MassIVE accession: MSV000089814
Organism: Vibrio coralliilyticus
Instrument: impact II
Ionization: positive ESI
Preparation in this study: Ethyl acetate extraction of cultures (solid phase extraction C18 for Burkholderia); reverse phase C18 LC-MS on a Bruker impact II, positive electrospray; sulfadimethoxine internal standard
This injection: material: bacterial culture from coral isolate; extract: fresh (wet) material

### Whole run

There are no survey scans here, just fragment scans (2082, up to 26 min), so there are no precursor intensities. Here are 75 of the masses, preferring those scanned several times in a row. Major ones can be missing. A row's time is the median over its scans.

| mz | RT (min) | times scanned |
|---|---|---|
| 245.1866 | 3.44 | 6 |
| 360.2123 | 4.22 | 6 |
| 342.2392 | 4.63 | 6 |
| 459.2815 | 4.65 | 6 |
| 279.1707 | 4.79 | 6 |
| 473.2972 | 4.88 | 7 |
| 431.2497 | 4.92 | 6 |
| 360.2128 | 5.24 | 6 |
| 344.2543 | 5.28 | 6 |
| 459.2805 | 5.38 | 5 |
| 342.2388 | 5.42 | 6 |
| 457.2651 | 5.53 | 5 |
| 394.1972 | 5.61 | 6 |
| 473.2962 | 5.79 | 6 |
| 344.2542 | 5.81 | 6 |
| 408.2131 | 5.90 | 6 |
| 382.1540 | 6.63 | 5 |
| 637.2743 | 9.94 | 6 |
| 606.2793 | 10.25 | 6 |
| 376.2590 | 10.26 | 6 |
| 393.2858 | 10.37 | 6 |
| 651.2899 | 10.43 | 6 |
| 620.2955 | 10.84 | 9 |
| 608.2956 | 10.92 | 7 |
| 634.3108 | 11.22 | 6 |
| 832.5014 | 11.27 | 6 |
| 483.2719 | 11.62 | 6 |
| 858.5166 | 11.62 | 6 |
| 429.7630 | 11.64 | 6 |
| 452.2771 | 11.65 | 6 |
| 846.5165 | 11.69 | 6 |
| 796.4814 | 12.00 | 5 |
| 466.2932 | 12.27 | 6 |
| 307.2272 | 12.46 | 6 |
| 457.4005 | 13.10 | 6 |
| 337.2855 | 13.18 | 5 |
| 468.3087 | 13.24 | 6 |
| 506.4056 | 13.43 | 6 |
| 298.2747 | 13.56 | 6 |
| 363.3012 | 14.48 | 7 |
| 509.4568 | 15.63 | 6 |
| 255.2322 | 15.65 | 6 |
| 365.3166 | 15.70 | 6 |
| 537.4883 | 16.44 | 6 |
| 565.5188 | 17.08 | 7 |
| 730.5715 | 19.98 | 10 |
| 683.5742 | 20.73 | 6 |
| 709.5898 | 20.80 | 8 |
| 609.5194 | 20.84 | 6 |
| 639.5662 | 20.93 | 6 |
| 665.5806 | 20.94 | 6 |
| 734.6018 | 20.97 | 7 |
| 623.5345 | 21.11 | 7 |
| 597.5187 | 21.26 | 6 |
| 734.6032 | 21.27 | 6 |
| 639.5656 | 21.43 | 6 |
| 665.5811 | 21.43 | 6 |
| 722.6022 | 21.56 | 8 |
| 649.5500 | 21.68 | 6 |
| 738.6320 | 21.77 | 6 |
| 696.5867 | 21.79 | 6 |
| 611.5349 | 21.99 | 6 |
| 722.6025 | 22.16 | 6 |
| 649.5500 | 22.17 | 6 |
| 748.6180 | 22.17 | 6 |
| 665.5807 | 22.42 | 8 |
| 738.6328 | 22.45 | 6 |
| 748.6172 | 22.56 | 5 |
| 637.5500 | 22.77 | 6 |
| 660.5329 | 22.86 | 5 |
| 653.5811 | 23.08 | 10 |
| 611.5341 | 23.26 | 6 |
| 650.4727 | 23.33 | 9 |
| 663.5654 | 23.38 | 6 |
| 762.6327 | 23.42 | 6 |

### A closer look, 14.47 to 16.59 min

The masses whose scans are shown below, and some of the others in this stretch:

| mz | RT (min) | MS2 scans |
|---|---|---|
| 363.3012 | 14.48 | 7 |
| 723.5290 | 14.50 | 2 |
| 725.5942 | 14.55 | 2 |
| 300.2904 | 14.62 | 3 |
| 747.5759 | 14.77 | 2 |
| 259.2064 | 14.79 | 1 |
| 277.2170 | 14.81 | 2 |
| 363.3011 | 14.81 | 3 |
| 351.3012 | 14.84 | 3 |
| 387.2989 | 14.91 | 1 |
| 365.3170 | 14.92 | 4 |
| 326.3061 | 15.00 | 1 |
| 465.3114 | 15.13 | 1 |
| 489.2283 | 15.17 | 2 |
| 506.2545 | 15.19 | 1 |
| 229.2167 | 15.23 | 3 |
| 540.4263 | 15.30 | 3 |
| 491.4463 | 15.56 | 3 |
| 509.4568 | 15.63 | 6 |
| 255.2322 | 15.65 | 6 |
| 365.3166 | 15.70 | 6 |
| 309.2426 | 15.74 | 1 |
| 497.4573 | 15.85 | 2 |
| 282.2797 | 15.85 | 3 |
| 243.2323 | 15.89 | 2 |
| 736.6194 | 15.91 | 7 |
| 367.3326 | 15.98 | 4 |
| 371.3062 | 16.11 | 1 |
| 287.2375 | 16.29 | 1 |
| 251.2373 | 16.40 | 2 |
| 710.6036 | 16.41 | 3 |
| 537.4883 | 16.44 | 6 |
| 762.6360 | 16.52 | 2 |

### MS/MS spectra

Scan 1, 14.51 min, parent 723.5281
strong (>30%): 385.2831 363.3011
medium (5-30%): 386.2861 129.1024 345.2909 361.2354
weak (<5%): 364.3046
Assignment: Tentative formulas, best first: C37H76N2O9P+, score 0.11.

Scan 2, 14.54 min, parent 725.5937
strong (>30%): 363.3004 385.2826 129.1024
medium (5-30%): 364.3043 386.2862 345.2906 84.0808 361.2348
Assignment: Possibly a dimer of the ion at 363.3004. Tentative formulas, best first: C42H82N2O5P+, score 0.13. Low-mass fragments fit 84.0808 C5H10N+.

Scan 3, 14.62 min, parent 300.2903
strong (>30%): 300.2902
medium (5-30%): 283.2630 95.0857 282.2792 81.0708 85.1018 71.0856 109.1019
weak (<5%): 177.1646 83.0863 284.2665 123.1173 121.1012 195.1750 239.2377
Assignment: Likely Palmitoylethanolamide, CCCCCCCCCCCCCCCC(=O)NCCO or a close isomer (C18H37NO2, [M+H]+). Confidence 0.74. Class: Organonitrogen compounds.
Fragment ions:
  71.0856 C5H11+
  81.0708 C6H9+
  83.0863 C6H11+
  85.1018 C6H13+
  95.0857 C7H11+
  109.1019 C8H13+
  121.1012 C9H13+
  123.1173 C9H15+
  239.2377 C16H31O+ loss of C2H7NO
  282.2792 C18H36NO+ loss of H2O
  283.2630 C18H35O2+ loss of NH3
  300.2902 precursor

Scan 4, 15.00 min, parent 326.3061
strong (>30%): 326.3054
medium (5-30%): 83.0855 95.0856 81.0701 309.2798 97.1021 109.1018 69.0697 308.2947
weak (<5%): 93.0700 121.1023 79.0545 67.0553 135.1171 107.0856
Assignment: A weak lead: NAE 18:1, C20H39NO2, [M+H]+. Confidence 0.51.
Fragment ions:
  67.0553 C5H7+
  69.0697 C5H9+
  79.0545 C6H7+
  81.0701 C6H9+
  83.0855 C6H11+
  93.0700 C7H9+
  95.0856 C7H11+
  97.1021 C7H13+
  107.0856 C8H11+
  109.1018 C8H13+
  121.1023 C9H13+
  135.1171 C10H15+
  308.2947 C20H38NO+ loss of H2O
  309.2798 C20H37O2+ loss of NH3
  326.3054 precursor

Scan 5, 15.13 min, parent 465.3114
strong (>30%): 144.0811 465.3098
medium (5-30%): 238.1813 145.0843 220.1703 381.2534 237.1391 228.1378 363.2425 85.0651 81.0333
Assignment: Best ion formula, uncertain: C29H41N2O3+. Confidence 0.82.
Fragment ions:
  81.0333 C5H5O+
  85.0651 C5H9O+
  144.0811 C10H10N+
  220.1703 C14H22NO+
  228.1378 C15H18NO+
  237.1391 C16H17N2+
  238.1813 C14H24NO2+
  363.2425 C24H31N2O+
  381.2534 C24H33N2O2+ loss of C5H8O
  465.3098 precursor

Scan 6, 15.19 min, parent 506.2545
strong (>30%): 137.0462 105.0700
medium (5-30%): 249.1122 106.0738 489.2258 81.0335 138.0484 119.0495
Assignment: Low-mass fragments fit 105.0700 C8H9+.

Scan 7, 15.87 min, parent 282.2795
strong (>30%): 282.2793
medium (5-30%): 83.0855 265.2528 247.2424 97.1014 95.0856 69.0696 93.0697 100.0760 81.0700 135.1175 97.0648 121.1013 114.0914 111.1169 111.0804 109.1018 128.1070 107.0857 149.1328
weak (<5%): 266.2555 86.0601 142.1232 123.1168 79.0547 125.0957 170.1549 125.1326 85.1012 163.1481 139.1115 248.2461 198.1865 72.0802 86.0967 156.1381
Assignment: [M+H]+ of FA 18:1 amide, C18H35NO; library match, given at the level the spectrum supports.
Fragment ions:
  81.0700 C6H9+
  83.0855 C6H11+
  85.1012 C6H13+
  86.0601 C4H8NO+
  93.0697 C7H9+
  95.0856 C7H11+
  97.0648 C6H9O+
  97.1014 C7H13+
  100.0760 C5H10NO+
  107.0857 C8H11+
  109.1018 C8H13+
  111.0804 C7H11O+
  111.1169 C8H15+
  114.0914 C6H12NO+
  121.1013 C9H13+
  123.1168 C9H15+
  125.0957 C8H13O+
  125.1326 C9H17+
  128.1070 C7H14NO+
  135.1175 C10H15+
  139.1115 C9H15O+
  142.1232 C8H16NO+
  149.1328 C11H17+
  156.1381 C9H18NO+
  170.1549 C10H20NO+
  198.1865 C12H24NO+ loss of C6H12
  247.2424 C18H31+ loss of H2O + NH3
  265.2528 C18H33O+ loss of NH3
  282.2793 precursor

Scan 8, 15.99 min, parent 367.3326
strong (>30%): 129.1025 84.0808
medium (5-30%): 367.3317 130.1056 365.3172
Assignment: Composition C22H43N2O2+; not identified further. Confidence 1.00. Class: Carboxylic acids and derivatives.
Fragment ions:
  84.0808 C5H10N+
  129.1025 C6H13N2O+
  367.3317 precursor
Chance of each structure for C22H42N2O2 [M+H]+:
  N-[(3R)-2-oxoazepan-3-yl]hexadecanamide, CCCCCCCCCCCCCCCC(=O)NC1CCCCNC1=O 23%
  none of these 77%

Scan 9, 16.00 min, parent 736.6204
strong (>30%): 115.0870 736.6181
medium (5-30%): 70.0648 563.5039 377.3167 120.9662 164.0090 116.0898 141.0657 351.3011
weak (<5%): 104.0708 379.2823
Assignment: Tentative formulas, best first: C43H82N3O6+, score 0.15. Low-mass fragments fit 141.0657 C6H9N2O2+, 115.0870 C5H11N2O+, 70.0648 C4H8N+.

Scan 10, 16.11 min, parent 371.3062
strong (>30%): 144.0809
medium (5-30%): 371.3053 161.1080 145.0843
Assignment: Likely tryptamine-C14:0, CCCCCCCCCCCCCC(=O)NCCc1c[nH]c2ccccc12 or a close isomer (C24H38N2O, [M+H]+). Confidence 0.87. Class: Indoles and derivatives.
Fragment ions:
  144.0809 C10H10N+
  161.1080 C10H13N2+
  371.3053 precursor
Chance of each structure for C24H38N2O [M+H]+:
  tryptamine-C14:0, CCCCCCCCCCCCCC(=O)NCCc1c[nH]c2ccccc12 47%
  none of these 53%

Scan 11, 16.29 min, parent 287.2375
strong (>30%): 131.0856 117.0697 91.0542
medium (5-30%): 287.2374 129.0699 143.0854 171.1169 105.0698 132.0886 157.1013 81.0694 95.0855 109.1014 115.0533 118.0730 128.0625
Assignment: Composition C20H31O+; not identified further. Confidence 0.98.
Fragment ions:
  81.0694 C6H9+
  91.0542 C7H7+
  95.0855 C7H11+
  105.0698 C8H9+
  109.1014 C8H13+
  115.0533 C9H7+
  117.0697 C9H9+
  129.0699 C10H9+
  131.0856 C10H11+
  143.0854 C11H11+
  157.1013 C12H13+
  171.1169 C13H15+
  287.2374 precursor

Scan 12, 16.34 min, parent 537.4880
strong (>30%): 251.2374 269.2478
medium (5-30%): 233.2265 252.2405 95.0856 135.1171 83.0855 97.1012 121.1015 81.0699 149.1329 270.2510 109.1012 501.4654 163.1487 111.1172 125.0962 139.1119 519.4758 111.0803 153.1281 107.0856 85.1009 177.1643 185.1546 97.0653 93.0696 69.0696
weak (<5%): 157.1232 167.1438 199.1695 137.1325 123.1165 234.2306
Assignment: Composition C34H65O4+; not identified further. Confidence 1.00.
Fragment ions:
  69.0696 C5H9+
  81.0699 C6H9+
  83.0855 C6H11+
  85.1009 C6H13+
  93.0696 C7H9+
  95.0856 C7H11+
  97.0653 C6H9O+
  97.1012 C7H13+
  107.0856 C8H11+
  109.1012 C8H13+
  111.0803 C7H11O+
  111.1172 C8H15+
  121.1015 C9H13+
  123.1165 C9H15+
  125.0962 C8H13O+
  135.1171 C10H15+
  137.1325 C10H17+
  139.1119 C9H15O+
  149.1329 C11H17+
  153.1281 C10H17O+
  157.1232 C9H17O2+
  163.1487 C12H19+
  167.1438 C11H19O+
  177.1643 C13H21+
  185.1546 C11H21O2+
  199.1695 C12H23O2+
  233.2265 C17H29+
  251.2374 C17H31O+
  269.2478 C17H33O2+
  501.4654 C34H61O2+ loss of 2 H2O
  519.4758 C34H63O3+ loss of H2O

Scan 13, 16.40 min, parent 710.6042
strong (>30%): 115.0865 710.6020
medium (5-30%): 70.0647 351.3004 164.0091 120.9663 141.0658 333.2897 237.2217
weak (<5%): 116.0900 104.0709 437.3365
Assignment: Likely formula C41H79N3O6 ([M+H]+, ion C41H80N3O6+). Confidence 0.89.
Fragment ions:
  70.0647 C4H8N+
  104.0709 C4H10NO2+
  115.0865 C5H11N2O+
  141.0658 C6H9N2O2+
  237.2217 C16H29O+
  333.2897 C21H37N2O+
  351.3004 C21H39N2O2+
  437.3365 C25H45N2O4+
  710.6020 precursor
Chance of each structure for C41H79N3O6 [M+H]+:
  CCCCCCCCCCCCCCCC(=O)OC(CCCCCCCCCCCCC)CC(=O)NC(CCCN)C(=O)NCCCC(=O)O (in silico) 11%
  none of these 89%

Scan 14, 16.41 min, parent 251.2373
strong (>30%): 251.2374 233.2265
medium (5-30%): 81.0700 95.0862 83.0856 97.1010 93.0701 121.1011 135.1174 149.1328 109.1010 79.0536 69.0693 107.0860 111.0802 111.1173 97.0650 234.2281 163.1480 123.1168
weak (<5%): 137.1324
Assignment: Composition C17H31O+; not identified further. Confidence 1.00.
Fragment ions:
  69.0693 C5H9+
  79.0536 C6H7+
  81.0700 C6H9+
  83.0856 C6H11+
  93.0701 C7H9+
  95.0862 C7H11+
  97.0650 C6H9O+
  97.1010 C7H13+
  107.0860 C8H11+
  109.1010 C8H13+
  111.0802 C7H11O+
  111.1173 C8H15+
  121.1011 C9H13+
  123.1168 C9H15+
  135.1174 C10H15+
  137.1324 C10H17+
  149.1328 C11H17+
  163.1480 C12H19+ loss of C5H12O
  233.2265 C17H29+ loss of H2O
  251.2374 precursor

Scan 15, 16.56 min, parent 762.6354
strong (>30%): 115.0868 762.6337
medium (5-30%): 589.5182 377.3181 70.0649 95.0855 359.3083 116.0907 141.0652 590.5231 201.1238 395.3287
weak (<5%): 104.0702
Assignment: Low-mass fragments fit 115.0868 C5H11N2O+, 95.0855 C7H11+, 70.0649 C4H8N+.

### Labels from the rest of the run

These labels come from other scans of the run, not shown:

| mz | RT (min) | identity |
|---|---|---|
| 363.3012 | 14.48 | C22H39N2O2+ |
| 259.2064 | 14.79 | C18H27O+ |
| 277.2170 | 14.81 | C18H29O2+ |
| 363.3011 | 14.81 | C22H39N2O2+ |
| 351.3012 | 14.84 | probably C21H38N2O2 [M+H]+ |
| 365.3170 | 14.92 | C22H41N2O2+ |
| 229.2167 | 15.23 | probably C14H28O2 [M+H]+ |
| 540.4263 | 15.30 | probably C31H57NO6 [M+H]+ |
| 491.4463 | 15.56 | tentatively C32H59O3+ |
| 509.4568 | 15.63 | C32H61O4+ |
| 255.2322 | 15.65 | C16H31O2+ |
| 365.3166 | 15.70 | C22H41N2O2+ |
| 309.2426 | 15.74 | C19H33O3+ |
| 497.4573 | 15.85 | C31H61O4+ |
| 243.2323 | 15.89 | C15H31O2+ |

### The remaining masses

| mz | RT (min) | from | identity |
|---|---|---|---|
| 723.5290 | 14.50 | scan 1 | unlabelled |
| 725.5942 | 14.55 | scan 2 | unlabelled |
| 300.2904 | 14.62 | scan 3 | likely Palmitoylethanolamide or an isomer, C18H37NO2 [M+H]+ |
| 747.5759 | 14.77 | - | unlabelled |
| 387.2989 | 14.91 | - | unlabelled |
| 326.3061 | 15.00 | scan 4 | tentatively NAE 18:1, C20H39NO2 [M+H]+ |
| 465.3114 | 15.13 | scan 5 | tentatively C29H41N2O3+ |
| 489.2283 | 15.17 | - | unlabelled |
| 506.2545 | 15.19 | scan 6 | unlabelled |
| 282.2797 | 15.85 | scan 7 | putatively FA 18:1 amide, C18H35NO [M+H]+, usually a lab contaminant |
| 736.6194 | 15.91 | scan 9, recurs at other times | unlabelled (perhaps background, or a peak's tail) |
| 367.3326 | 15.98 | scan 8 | C22H43N2O2+ |
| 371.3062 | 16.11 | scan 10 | likely tryptamine-C14:0 or an isomer, C24H38N2O [M+H]+ |
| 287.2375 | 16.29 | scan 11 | C20H31O+ |
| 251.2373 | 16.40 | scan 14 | C17H31O+ |
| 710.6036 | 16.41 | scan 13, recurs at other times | probably C41H79N3O6 [M+H]+ (perhaps background, or a peak's tail) |
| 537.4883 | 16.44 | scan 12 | C34H65O4+ |
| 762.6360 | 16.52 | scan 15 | unlabelled |